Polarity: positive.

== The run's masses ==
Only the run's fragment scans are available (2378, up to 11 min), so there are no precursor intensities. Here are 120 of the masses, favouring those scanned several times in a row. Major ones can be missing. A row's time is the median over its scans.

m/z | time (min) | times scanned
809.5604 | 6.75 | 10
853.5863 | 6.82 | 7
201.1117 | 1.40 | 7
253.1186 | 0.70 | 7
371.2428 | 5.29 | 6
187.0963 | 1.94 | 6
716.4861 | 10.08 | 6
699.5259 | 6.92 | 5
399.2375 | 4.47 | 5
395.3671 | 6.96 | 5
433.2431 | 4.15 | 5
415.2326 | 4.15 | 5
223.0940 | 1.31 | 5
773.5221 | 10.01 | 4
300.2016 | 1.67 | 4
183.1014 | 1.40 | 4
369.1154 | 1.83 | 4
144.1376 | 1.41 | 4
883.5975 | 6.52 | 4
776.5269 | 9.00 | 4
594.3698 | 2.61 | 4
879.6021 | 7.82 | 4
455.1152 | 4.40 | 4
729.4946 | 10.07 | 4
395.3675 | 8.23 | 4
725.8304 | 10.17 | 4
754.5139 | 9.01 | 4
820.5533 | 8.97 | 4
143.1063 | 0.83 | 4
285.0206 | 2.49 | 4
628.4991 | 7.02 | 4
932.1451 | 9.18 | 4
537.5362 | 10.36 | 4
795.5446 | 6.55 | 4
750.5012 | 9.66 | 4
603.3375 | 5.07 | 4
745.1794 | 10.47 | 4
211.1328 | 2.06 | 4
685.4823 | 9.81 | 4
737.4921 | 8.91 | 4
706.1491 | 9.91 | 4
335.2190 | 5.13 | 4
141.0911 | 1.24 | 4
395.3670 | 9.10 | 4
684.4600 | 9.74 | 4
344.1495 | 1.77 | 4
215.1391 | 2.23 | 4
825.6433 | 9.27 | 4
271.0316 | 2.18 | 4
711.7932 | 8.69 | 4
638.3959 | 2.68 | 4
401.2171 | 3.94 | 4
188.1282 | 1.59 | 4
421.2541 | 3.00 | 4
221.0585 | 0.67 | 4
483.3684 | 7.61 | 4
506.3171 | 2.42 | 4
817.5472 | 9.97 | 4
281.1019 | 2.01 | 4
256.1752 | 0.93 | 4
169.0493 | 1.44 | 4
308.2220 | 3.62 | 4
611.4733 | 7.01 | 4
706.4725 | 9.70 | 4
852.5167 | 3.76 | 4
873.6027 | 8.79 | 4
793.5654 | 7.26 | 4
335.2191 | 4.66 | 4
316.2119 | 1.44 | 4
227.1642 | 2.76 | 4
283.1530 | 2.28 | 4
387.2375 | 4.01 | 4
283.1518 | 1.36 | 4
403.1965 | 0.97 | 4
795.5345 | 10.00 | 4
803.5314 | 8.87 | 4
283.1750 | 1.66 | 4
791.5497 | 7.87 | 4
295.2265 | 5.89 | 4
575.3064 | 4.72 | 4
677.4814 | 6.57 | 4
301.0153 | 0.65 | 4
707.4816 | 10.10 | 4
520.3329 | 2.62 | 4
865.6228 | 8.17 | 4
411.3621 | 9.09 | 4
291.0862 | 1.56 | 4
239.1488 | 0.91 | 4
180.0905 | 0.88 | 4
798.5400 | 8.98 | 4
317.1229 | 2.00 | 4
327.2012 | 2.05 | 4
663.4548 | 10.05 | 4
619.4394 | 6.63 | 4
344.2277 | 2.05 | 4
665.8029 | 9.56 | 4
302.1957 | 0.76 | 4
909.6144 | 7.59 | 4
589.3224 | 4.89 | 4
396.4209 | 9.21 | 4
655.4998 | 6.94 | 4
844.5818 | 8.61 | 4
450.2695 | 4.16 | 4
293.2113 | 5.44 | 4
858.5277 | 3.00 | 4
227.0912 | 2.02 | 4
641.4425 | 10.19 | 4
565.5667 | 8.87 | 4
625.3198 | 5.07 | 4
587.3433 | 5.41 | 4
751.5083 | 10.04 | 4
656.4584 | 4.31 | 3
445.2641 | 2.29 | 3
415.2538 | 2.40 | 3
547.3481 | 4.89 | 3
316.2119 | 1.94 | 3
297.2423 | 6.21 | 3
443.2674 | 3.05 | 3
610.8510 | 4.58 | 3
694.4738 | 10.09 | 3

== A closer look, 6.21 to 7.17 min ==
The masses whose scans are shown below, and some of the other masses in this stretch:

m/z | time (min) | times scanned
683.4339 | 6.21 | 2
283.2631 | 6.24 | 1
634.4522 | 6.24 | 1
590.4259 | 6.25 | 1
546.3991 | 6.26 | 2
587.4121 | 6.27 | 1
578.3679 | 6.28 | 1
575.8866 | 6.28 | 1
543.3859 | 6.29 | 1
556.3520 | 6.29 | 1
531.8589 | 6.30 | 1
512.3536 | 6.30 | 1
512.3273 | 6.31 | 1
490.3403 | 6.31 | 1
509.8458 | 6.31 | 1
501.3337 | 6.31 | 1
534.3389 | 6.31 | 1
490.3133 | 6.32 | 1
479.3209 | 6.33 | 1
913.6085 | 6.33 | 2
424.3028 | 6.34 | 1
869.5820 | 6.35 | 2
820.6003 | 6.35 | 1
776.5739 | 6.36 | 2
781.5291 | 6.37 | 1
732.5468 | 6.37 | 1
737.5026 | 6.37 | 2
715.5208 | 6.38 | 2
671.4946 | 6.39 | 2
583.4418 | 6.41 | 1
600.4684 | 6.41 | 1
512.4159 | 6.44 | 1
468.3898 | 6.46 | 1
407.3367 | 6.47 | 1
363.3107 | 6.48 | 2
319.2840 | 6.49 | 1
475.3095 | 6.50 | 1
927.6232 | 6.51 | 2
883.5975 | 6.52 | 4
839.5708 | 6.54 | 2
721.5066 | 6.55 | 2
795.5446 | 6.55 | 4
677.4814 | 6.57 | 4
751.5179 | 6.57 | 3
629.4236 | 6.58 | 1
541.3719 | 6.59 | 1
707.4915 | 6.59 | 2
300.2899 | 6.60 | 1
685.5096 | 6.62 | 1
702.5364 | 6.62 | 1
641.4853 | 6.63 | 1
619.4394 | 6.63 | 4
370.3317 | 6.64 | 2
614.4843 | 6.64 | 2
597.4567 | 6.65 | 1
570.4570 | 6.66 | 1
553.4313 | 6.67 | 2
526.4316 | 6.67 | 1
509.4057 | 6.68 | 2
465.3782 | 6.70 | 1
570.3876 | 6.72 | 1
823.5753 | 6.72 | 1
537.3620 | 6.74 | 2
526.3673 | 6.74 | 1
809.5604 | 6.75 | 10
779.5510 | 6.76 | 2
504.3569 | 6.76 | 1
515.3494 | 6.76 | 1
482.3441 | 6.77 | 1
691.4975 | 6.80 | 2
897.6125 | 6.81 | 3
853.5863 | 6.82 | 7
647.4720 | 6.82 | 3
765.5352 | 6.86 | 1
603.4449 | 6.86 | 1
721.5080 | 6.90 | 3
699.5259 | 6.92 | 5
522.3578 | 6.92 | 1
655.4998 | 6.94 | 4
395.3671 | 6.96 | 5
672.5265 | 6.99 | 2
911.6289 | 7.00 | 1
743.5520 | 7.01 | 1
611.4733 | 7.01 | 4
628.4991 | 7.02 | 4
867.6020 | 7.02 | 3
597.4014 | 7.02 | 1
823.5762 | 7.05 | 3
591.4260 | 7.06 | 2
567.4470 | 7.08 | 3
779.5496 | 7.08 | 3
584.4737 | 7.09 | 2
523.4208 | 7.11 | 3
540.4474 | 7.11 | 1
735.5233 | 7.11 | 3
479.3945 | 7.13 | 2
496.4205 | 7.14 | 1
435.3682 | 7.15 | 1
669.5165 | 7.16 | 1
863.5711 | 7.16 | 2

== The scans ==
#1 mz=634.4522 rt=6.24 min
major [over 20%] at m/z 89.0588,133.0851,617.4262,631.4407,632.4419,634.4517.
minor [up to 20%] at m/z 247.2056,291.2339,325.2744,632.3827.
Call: The ion is C33H64NO10+.

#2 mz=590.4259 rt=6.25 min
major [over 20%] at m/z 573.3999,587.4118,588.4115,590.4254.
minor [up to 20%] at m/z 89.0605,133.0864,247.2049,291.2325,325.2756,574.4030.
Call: Likely formula C31H56O9 ([M+NH4]+, ion C31H60NO9+).

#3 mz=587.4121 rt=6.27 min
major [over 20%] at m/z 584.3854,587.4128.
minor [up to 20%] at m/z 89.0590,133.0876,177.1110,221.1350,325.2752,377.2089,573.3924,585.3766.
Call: Tentative composition C30H60NaO9+. Another ion of the same compound would help confirm this.

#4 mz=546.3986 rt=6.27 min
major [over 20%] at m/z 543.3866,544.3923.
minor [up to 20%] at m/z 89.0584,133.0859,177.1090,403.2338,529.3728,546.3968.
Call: Tentative composition C29H56NO8+. Some main peaks are unassigned, so the spectrum may be mixed.

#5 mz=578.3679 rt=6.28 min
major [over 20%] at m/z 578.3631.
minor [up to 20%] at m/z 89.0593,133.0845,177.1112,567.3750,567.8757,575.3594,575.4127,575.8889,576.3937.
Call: By mass alone: 89.0593 C4H9O2+.

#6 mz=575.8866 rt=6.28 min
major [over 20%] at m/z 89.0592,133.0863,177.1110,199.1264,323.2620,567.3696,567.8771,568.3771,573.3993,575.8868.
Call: By mass alone: 89.0592 C4H9O2+.

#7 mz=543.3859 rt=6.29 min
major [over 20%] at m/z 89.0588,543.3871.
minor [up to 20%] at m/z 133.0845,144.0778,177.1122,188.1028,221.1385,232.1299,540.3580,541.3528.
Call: Tentative composition C28H56NaO8+. Another ion of the same compound would help confirm this.

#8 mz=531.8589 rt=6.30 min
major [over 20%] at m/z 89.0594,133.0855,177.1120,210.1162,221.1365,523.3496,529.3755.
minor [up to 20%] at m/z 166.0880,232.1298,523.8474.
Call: By mass alone: 89.0594 C4H9O2+.

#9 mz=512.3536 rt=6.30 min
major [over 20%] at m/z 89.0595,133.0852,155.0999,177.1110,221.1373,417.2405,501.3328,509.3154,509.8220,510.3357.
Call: By mass alone: 89.0595 C4H9O2+.

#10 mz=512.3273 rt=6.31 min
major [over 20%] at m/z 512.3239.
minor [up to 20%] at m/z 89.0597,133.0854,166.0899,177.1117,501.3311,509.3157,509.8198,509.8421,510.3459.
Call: By mass alone: 89.0597 C4H9O2+.

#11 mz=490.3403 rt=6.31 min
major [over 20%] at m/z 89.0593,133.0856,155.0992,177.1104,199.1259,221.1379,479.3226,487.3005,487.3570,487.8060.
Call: By mass alone: 89.0593 C4H9O2+.

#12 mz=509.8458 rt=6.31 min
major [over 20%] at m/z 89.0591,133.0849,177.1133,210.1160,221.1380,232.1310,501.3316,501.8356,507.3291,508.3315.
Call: By mass alone: 89.0591 C4H9O2+.

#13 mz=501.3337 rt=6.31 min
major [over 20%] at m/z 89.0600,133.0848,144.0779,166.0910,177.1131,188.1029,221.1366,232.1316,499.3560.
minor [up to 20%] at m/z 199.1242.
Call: By mass alone: 89.0600 C4H9O2+.

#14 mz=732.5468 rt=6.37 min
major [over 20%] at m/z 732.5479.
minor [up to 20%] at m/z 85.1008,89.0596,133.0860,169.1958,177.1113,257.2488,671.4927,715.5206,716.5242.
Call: [M+NH4]+ of C36H74O13; a weak lead is CCCCCCCCCCCCOCCOCCOCCOCCOCCOCCOCCOCCOCCOCCOCCOCCO or something close to it. Estimated probability 0.52. Class: Organooxygen compounds.
Peak assignments:
- 85.1008 C6H13+
- 89.0596 C4H9O2+
- 169.1958 C12H25+
- 671.4927 C34H71O12+ (loss of C2H7NO)
- 715.5206 C36H75O13+ (loss of NH3)
- 732.5479 C36H78NO13+ precursor
Candidates for C36H74O13 [M+NH4]+, with the chance of each:
- 0.42 CCCCCCCCCCCCOCCOCCOCCOCCOCCOCCOCCOCCOCCOCCOCCOCCO
- 0.58 not listed

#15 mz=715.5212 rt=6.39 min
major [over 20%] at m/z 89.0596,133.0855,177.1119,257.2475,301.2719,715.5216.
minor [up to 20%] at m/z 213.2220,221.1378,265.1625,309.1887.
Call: Appears at about the same time as scan 14, and together they fit one molecule, C36H74O13, as [M+NH4]+ there and [M+H]+ here. The ion is then C36H75O13+.
Peak assignments:
- 89.0596 C4H9O2+
- 221.1378 C10H21O5+
- 257.2475 C16H33O2+
- 715.5216 C36H75O13+ precursor

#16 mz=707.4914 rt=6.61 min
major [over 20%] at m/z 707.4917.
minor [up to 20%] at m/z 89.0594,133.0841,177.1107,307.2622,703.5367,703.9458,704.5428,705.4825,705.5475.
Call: Tentative composition C35H72NaO12+. Another ion of the same compound would help confirm this.

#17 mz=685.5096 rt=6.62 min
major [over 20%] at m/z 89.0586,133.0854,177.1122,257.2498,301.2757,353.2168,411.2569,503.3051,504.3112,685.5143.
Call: Tentative composition C35H73O12+. Estimated probability 0.66. Class: Organooxygen compounds.
Peak assignments:
- 89.0586 C4H9O2+
- 353.2168 C16H33O8+
- 411.2569 C19H39O9+
- 503.3051 C22H47O12+ (loss of C13H26)
- 685.5143 C35H73O12+ precursor
Candidates for C35H72O12 [M+H]+, with the chance of each:
- 0.21 CCCCCCCCCCCCCOCCOCCOCCOCCOCCOCCOCCOCCOCCOCCOCCO
- 0.79 not listed

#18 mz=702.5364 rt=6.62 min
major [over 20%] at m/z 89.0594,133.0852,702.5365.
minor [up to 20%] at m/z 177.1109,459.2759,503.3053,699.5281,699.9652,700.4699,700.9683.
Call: [M+NH4]+ of C35H72O12; a weak lead is CCCCCCCCCCCCCOCCOCCOCCOCCOCCOCCOCCOCCOCCOCCOCCO or something close to it. Estimated probability 0.51. Class: Organooxygen compounds.
Peak assignments:
- 89.0594 C4H9O2+
- 503.3053 C22H47O12+ (loss of C13H29N)
- 702.5365 C35H76NO12+ precursor
Candidates for C35H72O12 [M+NH4]+, with the chance of each:
- 0.38 CCCCCCCCCCCCCOCCOCCOCCOCCOCCOCCOCCOCCOCCOCCOCCO
- 0.04 CC(C)CCCCCCCCCCOCCOCCOCCOCCOCCOCCOCCOCCOCCOCCOCCO
- 0.03 CCCCCCCOCCOCCOCCOCCOCCOCCOCCOCCOCCOCCOCCOCCCCCC
- 0.55 not listed

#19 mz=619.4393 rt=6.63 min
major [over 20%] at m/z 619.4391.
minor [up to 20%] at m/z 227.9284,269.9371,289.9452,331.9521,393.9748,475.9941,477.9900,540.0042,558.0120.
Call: The ion is C31H64NaO10+. Another ion of the same compound would help confirm this.

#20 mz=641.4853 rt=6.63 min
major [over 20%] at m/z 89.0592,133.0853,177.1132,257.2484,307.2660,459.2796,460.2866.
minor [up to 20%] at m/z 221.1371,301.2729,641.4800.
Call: Likely formula C33H68O11 ([M+H]+, ion C33H69O11+). Estimated probability 0.88. Class: Organooxygen compounds. A better scan would help confirm this.
Peak assignments:
- 89.0592 C4H9O2+
- 221.1371 C10H21O5+
- 301.2729 C18H37O3+
- 459.2796 C20H43O11+ (loss of C13H26)
- 641.4800 C33H69O11+ precursor
Candidates for C33H68O11 [M+H]+, with the chance of each:
- 0.27 C13-Alcohol-10-ethoxylate, CCCCCCCCCCCCCOCCOCCOCCOCCOCCOCCOCCOCCOCCOCCO
- 0.73 not listed

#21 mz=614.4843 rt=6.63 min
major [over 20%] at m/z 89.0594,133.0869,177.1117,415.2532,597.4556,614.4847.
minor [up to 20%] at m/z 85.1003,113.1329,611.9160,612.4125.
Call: [M+NH4]+ of C31H64O10; a weak lead is CCCCCCCCCCCCCOCCOCCOCCOCCOCCOCCOCCOCCOCCO or something close to it. Estimated probability 0.50. Class: Organooxygen compounds.
Peak assignments:
- 85.1003 C6H13+
- 89.0594 C4H9O2+
- 113.1329 C8H17+
- 415.2532 C18H39O10+ (loss of C13H29N)
- 597.4556 C31H65O10+ (loss of NH3)
- 614.4847 C31H68NO10+ precursor
Candidates for C31H64O10 [M+NH4]+, with the chance of each:
- 0.37 CCCCCCCCCCCCCOCCOCCOCCOCCOCCOCCOCCOCCOCCO
- 0.06 CC(C)CCCCCCCCCCOCCOCCOCCOCCOCCOCCOCCOCCOCCO
- 0.04 CCCCCCCCCCC(C)COCCOCCOCCOCCOCCOCCOCCOCCOCCO
- 0.53 not listed

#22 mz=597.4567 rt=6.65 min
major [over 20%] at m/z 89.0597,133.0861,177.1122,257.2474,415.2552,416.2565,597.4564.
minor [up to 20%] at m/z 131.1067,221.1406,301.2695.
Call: Elutes with scan 21, and the two masses fit one molecule, C31H64O10, as [M+NH4]+ there and [M+H]+ here. That would make the ion C31H65O10+.
Peak assignments:
- 89.0597 C4H9O2+
- 131.1067 C7H15O2+
- 257.2474 C16H33O2+
- 597.4564 C31H65O10+ precursor
Candidates for C31H64O10 [M+H]+, with the chance of each:
- 0.34 CCCCCCCCCCCCCOCCOCCOCCOCCOCCOCCOCCOCCOCCO
- 0.04 CCCCCCCCCCC(C)COCCOCCOCCOCCOCCOCCOCCOCCOCCO
- 0.04 CC(C)CCCCCCCCCCOCCOCCOCCOCCOCCOCCOCCOCCOCCO
- 0.03 CCCCCCCC(CCCCC)OCCOCCOCCOCCOCCOCCOCCOCCOCCO
- 0.55 not listed

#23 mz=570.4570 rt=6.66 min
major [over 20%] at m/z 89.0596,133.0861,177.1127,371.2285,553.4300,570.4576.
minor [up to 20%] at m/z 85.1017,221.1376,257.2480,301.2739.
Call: Likely formula C29H60O9 ([M+NH4]+, ion C29H64NO9+). Estimated probability 0.75. Class: Organooxygen compounds.
Peak assignments:
- 85.1017 C6H13+
- 89.0596 C4H9O2+
- 221.1376 C10H21O5+
- 257.2480 C16H33O2+
- 301.2739 C18H37O3+
- 553.4300 C29H61O9+ (loss of NH3)
- 570.4576 C29H64NO9+ precursor
Candidates for C29H60O9 [M+NH4]+, with the chance of each:
- 0.21 CCCCCCCCCCCCCOCCOCCOCCOCCOCCOCCOCCOCCO
- 0.79 not listed

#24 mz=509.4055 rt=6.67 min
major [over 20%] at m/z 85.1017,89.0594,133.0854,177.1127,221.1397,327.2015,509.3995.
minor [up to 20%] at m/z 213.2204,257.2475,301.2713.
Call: Likely formula C27H56O8 ([M+H]+, ion C27H57O8+). Estimated probability 0.85.
Peak assignments:
- 85.1017 C6H13+
- 213.2204 C14H29O+
- 257.2475 C16H33O2+
- 327.2015 C14H31O8+ (loss of C13H26)
- 509.3995 C27H57O8+ precursor
Candidates for C27H56O8 [M+H]+, with the chance of each:
- 0.27 CCCCCCCCCCCCCOCCOCCOCCOCCOCCOCCOCCO
- 0.11 CC(C)CCCCCCCCCCOCCOCCOCCOCCOCCOCCOCCO
- 0.62 not listed

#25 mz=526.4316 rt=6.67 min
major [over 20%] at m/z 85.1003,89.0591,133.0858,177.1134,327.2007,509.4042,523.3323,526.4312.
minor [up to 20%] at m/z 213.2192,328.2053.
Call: Elutes with scan 24, and together they fit one molecule, C27H56O8, as [M+H]+ there and [M+NH4]+ here. That would make the ion C27H60NO8+.
Peak assignments:
- 85.1003 C6H13+
- 327.2007 C14H31O8+ (loss of C13H29N)
- 509.4042 C27H57O8+ (loss of NH3)
- 526.4312 C27H60NO8+ precursor

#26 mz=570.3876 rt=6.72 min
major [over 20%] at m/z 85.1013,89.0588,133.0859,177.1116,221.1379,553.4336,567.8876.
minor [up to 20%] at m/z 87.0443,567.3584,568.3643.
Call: By mass alone: 87.0443 C4H7O2+, 85.1013 C6H13+.

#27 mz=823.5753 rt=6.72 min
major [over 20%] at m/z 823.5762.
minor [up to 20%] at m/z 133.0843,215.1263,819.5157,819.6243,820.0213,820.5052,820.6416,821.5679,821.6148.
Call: Unassigned.

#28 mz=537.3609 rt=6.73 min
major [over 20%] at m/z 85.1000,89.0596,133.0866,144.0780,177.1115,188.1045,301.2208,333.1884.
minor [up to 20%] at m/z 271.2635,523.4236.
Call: By mass alone: 89.0596 C4H9O2+.

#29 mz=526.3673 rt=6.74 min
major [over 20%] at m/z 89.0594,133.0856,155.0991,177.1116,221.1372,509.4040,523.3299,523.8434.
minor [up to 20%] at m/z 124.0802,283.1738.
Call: By mass alone: 89.0594 C4H9O2+.

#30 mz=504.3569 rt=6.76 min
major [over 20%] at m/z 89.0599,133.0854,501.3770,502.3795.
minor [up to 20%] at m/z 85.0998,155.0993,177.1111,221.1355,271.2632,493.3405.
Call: By mass alone: 89.0599 C4H9O2+.

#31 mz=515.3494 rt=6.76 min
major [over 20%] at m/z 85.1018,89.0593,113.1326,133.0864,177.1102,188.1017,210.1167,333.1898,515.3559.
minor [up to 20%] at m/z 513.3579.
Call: By mass alone: 113.1326 C8H17+, 89.0593 C4H9O2+.

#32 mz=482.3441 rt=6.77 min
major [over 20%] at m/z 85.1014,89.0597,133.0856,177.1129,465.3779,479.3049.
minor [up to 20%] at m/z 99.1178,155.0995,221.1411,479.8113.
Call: By mass alone: 89.0597 C4H9O2+, 85.1014 C6H13+.

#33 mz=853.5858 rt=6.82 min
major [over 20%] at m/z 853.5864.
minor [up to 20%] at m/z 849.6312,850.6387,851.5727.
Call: Tentative composition C42H86NaO15+. Another ion of the same compound would help confirm this.

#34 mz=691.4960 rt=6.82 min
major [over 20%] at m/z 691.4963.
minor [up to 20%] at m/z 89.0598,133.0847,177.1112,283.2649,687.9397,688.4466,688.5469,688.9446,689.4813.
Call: By mass alone: 89.0598 C4H9O2+.

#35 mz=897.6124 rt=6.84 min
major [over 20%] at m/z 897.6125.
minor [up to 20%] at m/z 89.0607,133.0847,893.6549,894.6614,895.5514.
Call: Tentative composition C44H90NaO16+. Another ion of the same compound would help confirm this.

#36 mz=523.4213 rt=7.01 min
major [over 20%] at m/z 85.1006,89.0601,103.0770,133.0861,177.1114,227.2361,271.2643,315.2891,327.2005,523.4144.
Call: Likely formula C28H58O8 ([M+H]+, ion C28H59O8+). Estimated probability 0.92. Class: Organooxygen compounds.
Peak assignments:
- 85.1006 C6H13+
- 227.2361 C15H31O+
- 315.2891 C19H39O3+
- 327.2005 C14H31O8+ (loss of C14H28)
- 523.4144 C28H59O8+ precursor
Candidates for C28H58O8 [M+H]+, with the chance of each:
- 0.26 CCCCCCCCCCCCCCOCCOCCOCCOCCOCCOCCOCCO
- 0.12 CCCCCCCCCCCCCOCCOCCOCCOCCOCCOCCOCCOC
- 0.62 not listed

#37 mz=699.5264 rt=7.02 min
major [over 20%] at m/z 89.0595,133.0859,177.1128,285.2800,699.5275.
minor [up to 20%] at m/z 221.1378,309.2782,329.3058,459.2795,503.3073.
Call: Likely formula C36H74O12 ([M+H]+, ion C36H75O12+). Estimated probability 0.94. Class: Organooxygen compounds.
Peak assignments:
- 89.0595 C4H9O2+
- 221.1378 C10H21O5+
- 309.2782 C20H37O2+
- 459.2795 C20H43O11+
- 503.3073 C22H47O12+ (loss of C14H28)
- 699.5275 C36H75O12+ precursor
Candidates for C36H74O12 [M+H]+, with the chance of each:
- 0.47 CCCCCCCCCCCCCCOCCOCCOCCOCCOCCOCCOCCOCCOCCOCCOCCO
- 0.53 not listed

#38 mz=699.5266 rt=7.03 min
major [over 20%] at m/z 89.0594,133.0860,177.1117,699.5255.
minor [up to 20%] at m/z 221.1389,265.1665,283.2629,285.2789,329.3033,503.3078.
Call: Likely formula C36H74O12 ([M+H]+, ion C36H75O12+). Estimated probability 0.95. Class: Organooxygen compounds.
Peak assignments:
- 89.0594 C4H9O2+
- 221.1389 C10H21O5+
- 283.2629 C18H35O2+
- 285.2789 C18H37O2+
- 329.3033 C20H41O3+
- 699.5255 C36H75O12+ precursor
Candidates for C36H74O12 [M+H]+, with the chance of each:
- 0.47 CCCCCCCCCCCCCCOCCOCCOCCOCCOCCOCCOCCOCCOCCOCCOCCO
- 0.53 not listed

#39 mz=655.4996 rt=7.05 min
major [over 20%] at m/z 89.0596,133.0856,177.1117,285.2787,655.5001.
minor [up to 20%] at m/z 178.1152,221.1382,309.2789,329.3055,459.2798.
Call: Likely formula C34H70O11 ([M+H]+, ion C34H71O11+). Estimated probability 0.96. Class: Organooxygen compounds.
Peak assignments:
- 89.0596 C4H9O2+
- 221.1382 C10H21O5+
- 285.2787 C18H37O2+
- 309.2789 C20H37O2+
- 329.3055 C20H41O3+
- 459.2798 C20H43O11+ (loss of C14H28)
- 655.5001 C34H71O11+ precursor
Candidates for C34H70O11 [M+H]+, with the chance of each:
- 0.47 CCCCCCCCCCCCCCOCCOCCOCCOCCOCCOCCOCCOCCOCCOCCO
- 0.53 not listed

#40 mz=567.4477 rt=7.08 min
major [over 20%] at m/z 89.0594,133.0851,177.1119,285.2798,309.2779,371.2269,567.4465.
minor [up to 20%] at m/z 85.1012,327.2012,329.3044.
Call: Likely formula C30H62O9 ([M+H]+, ion C30H63O9+). Estimated probability 0.95. Class: Organooxygen compounds.
Peak assignments:
- 85.1012 C6H13+
- 89.0594 C4H9O2+
- 309.2779 C20H37O2+
- 327.2012 C14H31O8+
- 329.3044 C20H41O3+
- 371.2269 C16H35O9+ (loss of C14H28)
- 567.4465 C30H63O9+ precursor
Candidates for C30H62O9 [M+H]+, with the chance of each:
- 0.49 CCCCCCCCCCCCCCOCCOCCOCCOCCOCCOCCOCCOCCO
- 0.51 not listed

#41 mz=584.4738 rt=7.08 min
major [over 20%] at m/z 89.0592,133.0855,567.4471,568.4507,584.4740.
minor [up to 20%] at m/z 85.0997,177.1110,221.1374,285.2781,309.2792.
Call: Appears at about the same time as scan 40, and together they fit one molecule, C30H62O9, as [M+H]+ there and [M+NH4]+ here. The ion is then C30H66NO9+.
Peak assignments:
- 89.0592 C4H9O2+
- 221.1374 C10H21O5+
- 285.2781 C18H37O2+
- 309.2792 C20H37O2+
- 567.4471 C30H63O9+ (loss of NH3)
- 584.4740 C30H66NO9+ precursor
Candidates for C30H62O9 [M+NH4]+, with the chance of each:
- 0.51 CCCCCCCCCCCCCCOCCOCCOCCOCCOCCOCCOCCOCCO
- 0.49 not listed

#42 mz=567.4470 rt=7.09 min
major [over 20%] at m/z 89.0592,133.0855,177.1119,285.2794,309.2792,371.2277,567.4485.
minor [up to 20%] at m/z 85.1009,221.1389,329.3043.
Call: Likely formula C30H62O9 ([M+H]+, ion C30H63O9+). Estimated probability 0.95. Class: Organooxygen compounds.
Peak assignments:
- 85.1009 C6H13+
- 89.0592 C4H9O2+
- 221.1389 C10H21O5+
- 285.2794 C18H37O2+
- 309.2792 C20H37O2+
- 329.3043 C20H41O3+
- 371.2277 C16H35O9+ (loss of C14H28)
- 567.4485 C30H63O9+ precursor
Candidates for C30H62O9 [M+H]+, with the chance of each:
- 0.49 CCCCCCCCCCCCCCOCCOCCOCCOCCOCCOCCOCCOCCO
- 0.51 not listed

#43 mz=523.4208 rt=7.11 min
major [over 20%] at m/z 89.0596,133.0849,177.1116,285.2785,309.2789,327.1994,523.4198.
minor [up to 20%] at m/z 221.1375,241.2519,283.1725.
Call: Likely formula C28H58O8 ([M+H]+, ion C28H59O8+). Estimated probability 0.95. Class: Organooxygen compounds.
Peak assignments:
- 241.2519 C16H33O+
- 285.2785 C18H37O2+
- 523.4198 C28H59O8+ precursor
Candidates for C28H58O8 [M+H]+, with the chance of each:
- 0.45 CCCCCCCCCCCCCCOCCOCCOCCOCCOCCOCCOCCO
- 0.55 not listed

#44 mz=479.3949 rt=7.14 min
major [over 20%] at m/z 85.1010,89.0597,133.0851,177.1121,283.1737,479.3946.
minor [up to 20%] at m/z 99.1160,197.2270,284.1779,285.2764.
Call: Likely formula C26H54O7 ([M+H]+, ion C26H55O7+). Estimated probability 0.99. Class: Organooxygen compounds.
Peak assignments:
- 85.1010 C6H13+
- 99.1160 C7H15+
- 283.1737 C12H27O7+ (loss of C14H28)
- 479.3946 C26H55O7+ precursor
Candidates for C26H54O7 [M+H]+, with the chance of each:
- 0.47 3,6,9,12,15,18-Hexaoxadotriacontan-1-ol, CCCCCCCCCCCCCCOCCOCCOCCOCCOCCOCCO
- 0.53 not listed

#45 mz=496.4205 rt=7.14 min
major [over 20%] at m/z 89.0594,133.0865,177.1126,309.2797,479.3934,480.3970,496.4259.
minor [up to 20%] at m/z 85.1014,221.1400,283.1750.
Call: Elutes with scan 44, and the two masses fit one molecule, C26H54O7, as [M+H]+ there and [M+NH4]+ here. [M+NH4]+ of C26H54O7; a weak lead is 3,6,9,12,15,18-Hexaoxadotriacontan-1-ol, CCCCCCCCCCCCCCOCCOCCOCCOCCOCCOCCO or something close to it. Estimated probability 0.62. Class: Organooxygen compounds.
Peak assignments:
- 85.1014 C6H13+
- 283.1750 C12H27O7+
- 479.3934 C26H55O7+ (loss of NH3)

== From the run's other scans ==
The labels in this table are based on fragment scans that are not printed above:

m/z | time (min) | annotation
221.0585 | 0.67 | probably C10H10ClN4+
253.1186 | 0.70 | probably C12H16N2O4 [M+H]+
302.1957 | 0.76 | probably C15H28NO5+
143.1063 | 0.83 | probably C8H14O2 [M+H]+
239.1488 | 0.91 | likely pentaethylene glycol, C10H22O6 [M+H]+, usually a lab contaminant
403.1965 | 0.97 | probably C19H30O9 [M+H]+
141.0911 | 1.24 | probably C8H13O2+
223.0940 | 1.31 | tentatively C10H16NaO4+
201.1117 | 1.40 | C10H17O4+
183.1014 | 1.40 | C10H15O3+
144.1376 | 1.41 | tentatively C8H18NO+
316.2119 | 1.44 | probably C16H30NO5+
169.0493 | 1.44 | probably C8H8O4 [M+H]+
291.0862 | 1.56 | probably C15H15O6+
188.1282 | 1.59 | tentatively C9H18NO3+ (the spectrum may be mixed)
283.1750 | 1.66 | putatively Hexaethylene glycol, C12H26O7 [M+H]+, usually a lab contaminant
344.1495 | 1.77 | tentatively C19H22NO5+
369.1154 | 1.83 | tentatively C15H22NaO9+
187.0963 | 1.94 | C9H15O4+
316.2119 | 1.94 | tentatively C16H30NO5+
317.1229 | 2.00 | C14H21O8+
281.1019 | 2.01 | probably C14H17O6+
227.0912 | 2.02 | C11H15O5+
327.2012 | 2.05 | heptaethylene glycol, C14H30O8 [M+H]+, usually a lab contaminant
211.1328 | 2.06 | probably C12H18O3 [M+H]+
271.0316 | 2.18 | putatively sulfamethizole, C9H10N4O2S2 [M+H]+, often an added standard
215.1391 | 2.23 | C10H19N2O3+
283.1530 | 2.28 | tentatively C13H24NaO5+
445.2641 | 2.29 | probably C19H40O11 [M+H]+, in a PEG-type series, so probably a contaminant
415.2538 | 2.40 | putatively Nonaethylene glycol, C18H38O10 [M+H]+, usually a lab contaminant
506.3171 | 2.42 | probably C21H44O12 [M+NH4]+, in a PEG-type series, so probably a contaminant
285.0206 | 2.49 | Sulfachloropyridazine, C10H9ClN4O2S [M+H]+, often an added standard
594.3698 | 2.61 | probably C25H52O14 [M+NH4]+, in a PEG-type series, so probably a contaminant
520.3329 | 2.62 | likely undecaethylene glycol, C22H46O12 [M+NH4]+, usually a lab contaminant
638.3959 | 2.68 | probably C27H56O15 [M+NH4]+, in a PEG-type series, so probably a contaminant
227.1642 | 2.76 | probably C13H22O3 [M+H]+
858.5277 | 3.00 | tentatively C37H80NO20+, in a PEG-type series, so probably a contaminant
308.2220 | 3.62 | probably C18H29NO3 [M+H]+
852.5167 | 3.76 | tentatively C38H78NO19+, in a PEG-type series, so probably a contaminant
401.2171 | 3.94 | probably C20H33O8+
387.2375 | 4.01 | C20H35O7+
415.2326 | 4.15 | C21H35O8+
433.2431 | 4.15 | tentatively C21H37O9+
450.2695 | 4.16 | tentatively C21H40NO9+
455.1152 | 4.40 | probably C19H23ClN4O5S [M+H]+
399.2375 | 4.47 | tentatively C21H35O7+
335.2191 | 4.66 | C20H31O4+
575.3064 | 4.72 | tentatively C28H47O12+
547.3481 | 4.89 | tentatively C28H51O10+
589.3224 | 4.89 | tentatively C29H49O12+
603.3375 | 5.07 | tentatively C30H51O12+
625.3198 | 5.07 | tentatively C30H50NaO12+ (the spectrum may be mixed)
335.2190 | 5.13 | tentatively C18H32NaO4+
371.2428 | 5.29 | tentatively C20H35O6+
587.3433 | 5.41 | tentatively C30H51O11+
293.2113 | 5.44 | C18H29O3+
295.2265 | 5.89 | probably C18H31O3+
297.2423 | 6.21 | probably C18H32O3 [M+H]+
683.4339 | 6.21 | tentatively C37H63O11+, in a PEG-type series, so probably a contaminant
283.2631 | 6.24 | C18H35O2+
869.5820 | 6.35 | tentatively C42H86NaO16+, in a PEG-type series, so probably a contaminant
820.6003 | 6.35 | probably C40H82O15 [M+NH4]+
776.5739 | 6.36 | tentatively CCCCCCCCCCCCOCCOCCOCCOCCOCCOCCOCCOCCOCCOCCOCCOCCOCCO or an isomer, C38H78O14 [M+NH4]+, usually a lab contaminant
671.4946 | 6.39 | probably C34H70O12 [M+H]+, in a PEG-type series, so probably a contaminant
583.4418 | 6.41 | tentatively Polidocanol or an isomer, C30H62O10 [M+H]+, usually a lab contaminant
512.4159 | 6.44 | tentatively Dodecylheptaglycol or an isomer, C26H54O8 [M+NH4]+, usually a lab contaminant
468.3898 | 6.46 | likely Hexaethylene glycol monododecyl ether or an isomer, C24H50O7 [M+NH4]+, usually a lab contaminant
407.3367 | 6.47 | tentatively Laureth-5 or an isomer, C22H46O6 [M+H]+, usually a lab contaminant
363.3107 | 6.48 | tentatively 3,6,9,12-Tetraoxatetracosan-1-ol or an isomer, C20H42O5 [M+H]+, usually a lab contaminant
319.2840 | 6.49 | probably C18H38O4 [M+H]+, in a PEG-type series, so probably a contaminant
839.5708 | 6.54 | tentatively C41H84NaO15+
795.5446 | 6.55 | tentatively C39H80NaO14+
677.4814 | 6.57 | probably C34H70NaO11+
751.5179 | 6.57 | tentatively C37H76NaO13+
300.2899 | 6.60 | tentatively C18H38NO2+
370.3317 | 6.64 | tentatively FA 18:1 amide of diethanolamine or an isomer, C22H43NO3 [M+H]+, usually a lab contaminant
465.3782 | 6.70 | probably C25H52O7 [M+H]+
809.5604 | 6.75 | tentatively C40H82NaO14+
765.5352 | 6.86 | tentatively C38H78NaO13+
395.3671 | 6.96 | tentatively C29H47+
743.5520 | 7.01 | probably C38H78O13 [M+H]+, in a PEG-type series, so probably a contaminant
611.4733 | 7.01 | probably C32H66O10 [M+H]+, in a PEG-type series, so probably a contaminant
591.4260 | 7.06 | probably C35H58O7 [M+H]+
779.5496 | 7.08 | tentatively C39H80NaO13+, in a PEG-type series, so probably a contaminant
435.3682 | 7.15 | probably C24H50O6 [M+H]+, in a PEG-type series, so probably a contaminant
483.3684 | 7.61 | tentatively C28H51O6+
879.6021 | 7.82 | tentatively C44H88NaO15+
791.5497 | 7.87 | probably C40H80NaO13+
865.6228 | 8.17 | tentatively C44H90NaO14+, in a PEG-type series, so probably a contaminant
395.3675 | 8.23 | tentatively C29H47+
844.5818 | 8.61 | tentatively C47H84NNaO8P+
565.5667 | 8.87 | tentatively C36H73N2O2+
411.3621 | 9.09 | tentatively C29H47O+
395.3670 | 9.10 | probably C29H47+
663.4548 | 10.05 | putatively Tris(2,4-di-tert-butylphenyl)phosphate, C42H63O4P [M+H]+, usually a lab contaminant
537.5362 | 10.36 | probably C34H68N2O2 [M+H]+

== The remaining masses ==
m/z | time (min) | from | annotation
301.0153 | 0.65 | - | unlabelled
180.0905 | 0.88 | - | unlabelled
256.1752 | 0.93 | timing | probably [M+NH4]+ of the molecule that gives 239.1488 (likely pentaethylene glycol), usually a lab contaminant
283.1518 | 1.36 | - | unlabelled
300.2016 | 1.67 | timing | probably [M+NH4]+ of the molecule that gives 283.1750 (putatively Hexaethylene glycol), usually a lab contaminant
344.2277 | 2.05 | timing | probably [M+NH4]+ of the molecule that gives 327.2012 (heptaethylene glycol), usually a lab contaminant
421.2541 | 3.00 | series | likely an ethoxylated polymer, in a series with steps of C2H4O
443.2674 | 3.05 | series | likely an ethoxylated polymer, in a series with steps of C2H4O
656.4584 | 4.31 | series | likely an ethoxylated polymer, in a series with steps of C2H4O
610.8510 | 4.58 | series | likely an ethoxylated polymer, in a series with steps of C2H4O
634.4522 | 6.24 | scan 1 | probably C33H64NO10+
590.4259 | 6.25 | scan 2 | probably C31H56O9 [M+NH4]+
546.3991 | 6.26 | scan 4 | tentatively C29H56NO8+ (the spectrum may be mixed)
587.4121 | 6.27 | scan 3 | tentatively C30H60NaO9+
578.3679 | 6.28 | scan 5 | unlabelled
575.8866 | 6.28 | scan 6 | unlabelled
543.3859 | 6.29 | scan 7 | tentatively C28H56NaO8+
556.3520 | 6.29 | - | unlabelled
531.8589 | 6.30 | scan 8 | unlabelled
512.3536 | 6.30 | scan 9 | unlabelled
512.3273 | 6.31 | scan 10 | unlabelled
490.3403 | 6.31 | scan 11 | unlabelled
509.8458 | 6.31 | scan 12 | unlabelled
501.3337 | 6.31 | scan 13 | unlabelled
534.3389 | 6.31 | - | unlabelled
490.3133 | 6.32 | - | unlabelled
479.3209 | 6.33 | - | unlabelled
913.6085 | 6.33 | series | likely an ethoxylated polymer, in a series with steps of C2H4O
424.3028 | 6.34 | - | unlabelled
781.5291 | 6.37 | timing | probably [M+Na]+ of the molecule that gives 776.5739 (C38H78O14), usually a lab contaminant
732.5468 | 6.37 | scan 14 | tentatively CCCCCCCCCCCCOCCOCCOCCOCCOCCOCCOCCOCCOCCOCCOCCOCCO or an isomer, C36H74O13 [M+NH4]+, usually a lab contaminant
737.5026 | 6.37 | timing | probably [M+Na]+ of the molecule that gives 732.5468 (C36H74O13), usually a lab contaminant
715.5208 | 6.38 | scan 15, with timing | probably [M+H]+ of the molecule that gives 732.5468 (C36H74O13), usually a lab contaminant
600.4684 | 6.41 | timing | probably [M+NH4]+ of the molecule that gives 583.4418 (tentatively Polidocanol or an isomer), usually a lab contaminant
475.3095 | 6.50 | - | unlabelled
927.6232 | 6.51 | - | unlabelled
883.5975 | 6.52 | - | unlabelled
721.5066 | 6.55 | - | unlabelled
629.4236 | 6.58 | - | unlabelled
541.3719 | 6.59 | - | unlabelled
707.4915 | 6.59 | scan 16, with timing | probably [M+Na]+ of the molecule that gives 702.5364 (C35H72O12), usually a lab contaminant
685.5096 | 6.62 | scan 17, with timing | probably [M+H]+ of the molecule that gives 702.5364 (C35H72O12), usually a lab contaminant
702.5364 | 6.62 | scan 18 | tentatively CCCCCCCCCCCCCOCCOCCOCCOCCOCCOCCOCCOCCOCCOCCOCCO or an isomer, C35H72O12 [M+NH4]+, usually a lab contaminant
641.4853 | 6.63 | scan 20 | probably C33H68O11 [M+H]+
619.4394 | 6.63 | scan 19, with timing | probably [M+Na]+ of the molecule that gives 614.4843 (tentatively CCCCCCCCCCCCCOCCOCCOCCOCCOCCOCCOCCOCCOCCO or an isomer), usually a lab contaminant
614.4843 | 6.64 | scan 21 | tentatively CCCCCCCCCCCCCOCCOCCOCCOCCOCCOCCOCCOCCOCCO or an isomer, C31H64O10 [M+NH4]+, usually a lab contaminant
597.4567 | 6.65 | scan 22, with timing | probably [M+H]+ of the molecule that gives 614.4843 (tentatively CCCCCCCCCCCCCOCCOCCOCCOCCOCCOCCOCCOCCOCCO or an isomer), usually a lab contaminant
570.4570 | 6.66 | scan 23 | probably C29H60O9 [M+NH4]+
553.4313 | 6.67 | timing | probably [M+H]+ of the molecule that gives 570.4570 (C29H60O9)
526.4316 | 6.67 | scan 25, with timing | probably [M+NH4]+ of the molecule that gives 509.4057 (C27H56O8)
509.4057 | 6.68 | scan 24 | probably C27H56O8 [M+H]+
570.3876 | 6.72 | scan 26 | unlabelled
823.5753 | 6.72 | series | likely an ethoxylated polymer, in a series with steps of C2H4O
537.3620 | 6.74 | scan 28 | unlabelled
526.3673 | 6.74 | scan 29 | unlabelled
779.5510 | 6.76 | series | likely an ethoxylated polymer, in a series with steps of C2H4O
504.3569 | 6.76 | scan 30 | unlabelled
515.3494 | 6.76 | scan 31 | unlabelled
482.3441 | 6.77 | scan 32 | unlabelled
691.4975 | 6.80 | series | likely an ethoxylated polymer, in a series with steps of C2H4O
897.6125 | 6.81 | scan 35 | tentatively C44H90NaO16+
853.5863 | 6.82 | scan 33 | tentatively C42H86NaO15+
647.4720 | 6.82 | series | likely an ethoxylated polymer, in a series with steps of C2H4O
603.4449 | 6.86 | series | likely an ethoxylated polymer, in a series with steps of C2H4O
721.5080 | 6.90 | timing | probably [M+Na]+ of the molecule that gives 699.5259 (C36H74O12), in a PEG-type series, so probably a contaminant
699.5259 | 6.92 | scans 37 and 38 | probably C36H74O12 [M+H]+, in a PEG-type series, so probably a contaminant
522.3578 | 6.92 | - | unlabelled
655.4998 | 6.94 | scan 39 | probably C34H70O11 [M+H]+, in a PEG-type series, so probably a contaminant
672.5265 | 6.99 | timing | probably [M+NH4]+ of the molecule that gives 655.4998 (C34H70O11), in a PEG-type series, so probably a contaminant
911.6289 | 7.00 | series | likely an ethoxylated polymer, in a series with steps of C2H4O
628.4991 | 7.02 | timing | probably [M+NH4]+ of the molecule that gives 611.4733 (C32H66O10), in a PEG-type series, so probably a contaminant
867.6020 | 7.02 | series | likely an ethoxylated polymer, in a series with steps of C2H4O
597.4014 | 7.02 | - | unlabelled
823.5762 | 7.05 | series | likely an ethoxylated polymer, in a series with steps of C2H4O
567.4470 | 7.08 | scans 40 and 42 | probably C30H62O9 [M+H]+, in a PEG-type series, so probably a contaminant
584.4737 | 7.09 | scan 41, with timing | probably [M+NH4]+ of the molecule that gives 567.4470 (C30H62O9), in a PEG-type series, so probably a contaminant
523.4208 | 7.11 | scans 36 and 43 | probably C28H58O8 [M+H]+, in a PEG-type series, so probably a contaminant
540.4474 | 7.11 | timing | probably [M+NH4]+ of the molecule that gives 523.4208 (C28H58O8), in a PEG-type series, so probably a contaminant
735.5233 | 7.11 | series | likely an ethoxylated polymer, in a series with steps of C2H4O
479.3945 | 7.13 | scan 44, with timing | probably [M+H]+ of the molecule that gives 496.4205 (tentatively 3,6,9,12,15,18-Hexaoxadotriacontan-1-ol or an isomer), usually a lab contaminant
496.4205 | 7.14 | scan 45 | tentatively 3,6,9,12,15,18-Hexaoxadotriacontan-1-ol or an isomer, C26H54O7 [M+NH4]+, usually a lab contaminant
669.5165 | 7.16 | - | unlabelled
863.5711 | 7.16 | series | likely an ethoxylated polymer, in a series with steps of C2H4O
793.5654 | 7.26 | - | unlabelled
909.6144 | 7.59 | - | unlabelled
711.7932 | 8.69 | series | likely an ethoxylated polymer, in a series with steps of C2H4O
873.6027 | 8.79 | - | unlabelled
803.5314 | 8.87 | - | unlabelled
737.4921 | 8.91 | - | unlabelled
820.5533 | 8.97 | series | likely an ethoxylated polymer, in a series with steps of C2H4O
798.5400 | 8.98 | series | likely an ethoxylated polymer, in a series with steps of C2H4O
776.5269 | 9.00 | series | likely an ethoxylated polymer, in a series with steps of C2H4O
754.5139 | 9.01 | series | likely an ethoxylated polymer, in a series with steps of C2H4O
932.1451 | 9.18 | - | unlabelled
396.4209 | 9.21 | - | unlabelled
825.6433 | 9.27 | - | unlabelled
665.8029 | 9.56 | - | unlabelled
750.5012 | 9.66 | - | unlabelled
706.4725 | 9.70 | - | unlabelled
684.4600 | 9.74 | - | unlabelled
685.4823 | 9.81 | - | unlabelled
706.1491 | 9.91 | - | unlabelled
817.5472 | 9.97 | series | likely an ethoxylated polymer, in a series with steps of C2H4O
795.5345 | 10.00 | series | likely an ethoxylated polymer, in a series with steps of C2H4O
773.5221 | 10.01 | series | likely an ethoxylated polymer, in a series with steps of C2H4O
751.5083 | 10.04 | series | likely an ethoxylated polymer, in a series with steps of C2H4O
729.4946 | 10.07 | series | likely an ethoxylated polymer, in a series with steps of C2H4O
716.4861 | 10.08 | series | likely an ethoxylated polymer, in a series with steps of C2H4O
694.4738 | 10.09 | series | likely an ethoxylated polymer, in a series with steps of C2H4O
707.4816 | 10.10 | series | likely an ethoxylated polymer, in a series with steps of C2H4O
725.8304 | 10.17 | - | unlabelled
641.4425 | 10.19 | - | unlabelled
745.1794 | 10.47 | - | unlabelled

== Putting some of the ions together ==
- At 0.91 min, 2 masses probably come from one molecule, likely pentaethylene glycol (C10H22O6), usually a lab contaminant: 239.1488 [M+H]+ and 256.1752 [M+NH4]+.
- At 1.66 min, 2 masses probably come from one molecule, putatively Hexaethylene glycol (C12H26O7), usually a lab contaminant: 283.1750 [M+H]+ and 300.2016 [M+NH4]+.
- At 2.05 min, 2 masses probably come from one molecule, heptaethylene glycol (C14H30O8), usually a lab contaminant: 327.2012 [M+H]+ and 344.2277 [M+NH4]+.
- At 6.36 min, 2 masses probably come from one molecule, tentatively CCCCCCCCCCCCOCCOCCOCCOCCOCCOCCOCCOCCOCCOCCOCCOCCOCCO or an isomer (C38H78O14), usually a lab contaminant: 776.5739 [M+NH4]+ and 781.5291 [M+Na]+.
- At 6.37 min, 3 masses probably come from one molecule, tentatively CCCCCCCCCCCCOCCOCCOCCOCCOCCOCCOCCOCCOCCOCCOCCOCCO or an isomer (C36H74O13), usually a lab contaminant: 732.5468 [M+NH4]+, 715.5208 [M+H]+ and 737.5026 [M+Na]+.
- At 6.41 min, 2 masses probably come from one molecule, tentatively Polidocanol or an isomer (C30H62O10), usually a lab contaminant: 583.4418 [M+H]+ and 600.4684 [M+NH4]+.
- At 6.62 min, 3 masses probably come from one molecule, tentatively CCCCCCCCCCCCCOCCOCCOCCOCCOCCOCCOCCOCCOCCOCCOCCO or an isomer (C35H72O12), usually a lab contaminant: 702.5364 [M+NH4]+, 685.5096 [M+H]+ and 707.4915 [M+Na]+.
- At 6.64 min, 3 masses probably come from one molecule, tentatively CCCCCCCCCCCCCOCCOCCOCCOCCOCCOCCOCCOCCOCCO or an isomer (C31H64O10), usually a lab contaminant: 614.4843 [M+NH4]+, 597.4567 [M+H]+ and 619.4394 [M+Na]+.
- At 6.66 min, 2 masses probably come from one molecule, C29H60O9: 570.4570 [M+NH4]+ and 553.4313 [M+H]+.
- At 6.68 min, 2 masses probably come from one molecule, C27H56O8: 509.4057 [M+H]+ and 526.4316 [M+NH4]+.
- At 6.92 min, 2 masses probably come from one molecule, C36H74O12, in a PEG-type series, so probably a contaminant: 699.5259 [M+H]+ and 721.5080 [M+Na]+.
- At 6.94 min, 2 masses probably come from one molecule, C34H70O11, in a PEG-type series, so probably a contaminant: 655.4998 [M+H]+ and 672.5265 [M+NH4]+.
- At 7.01 min, 2 masses probably come from one molecule, C32H66O10, in a PEG-type series, so probably a contaminant: 611.4733 [M+H]+ and 628.4991 [M+NH4]+.
- At 7.08 min, 2 masses probably come from one molecule, C30H62O9, in a PEG-type series, so probably a contaminant: 567.4470 [M+H]+ and 584.4737 [M+NH4]+.
- At 7.11 min, 2 masses probably come from one molecule, C28H58O8, in a PEG-type series, so probably a contaminant: 523.4208 [M+H]+ and 540.4474 [M+NH4]+.
- At 7.14 min, 2 masses probably come from one molecule, tentatively 3,6,9,12,15,18-Hexaoxadotriacontan-1-ol or an isomer (C26H54O7), usually a lab contaminant: 496.4205 [M+NH4]+ and 479.3945 [M+H]+.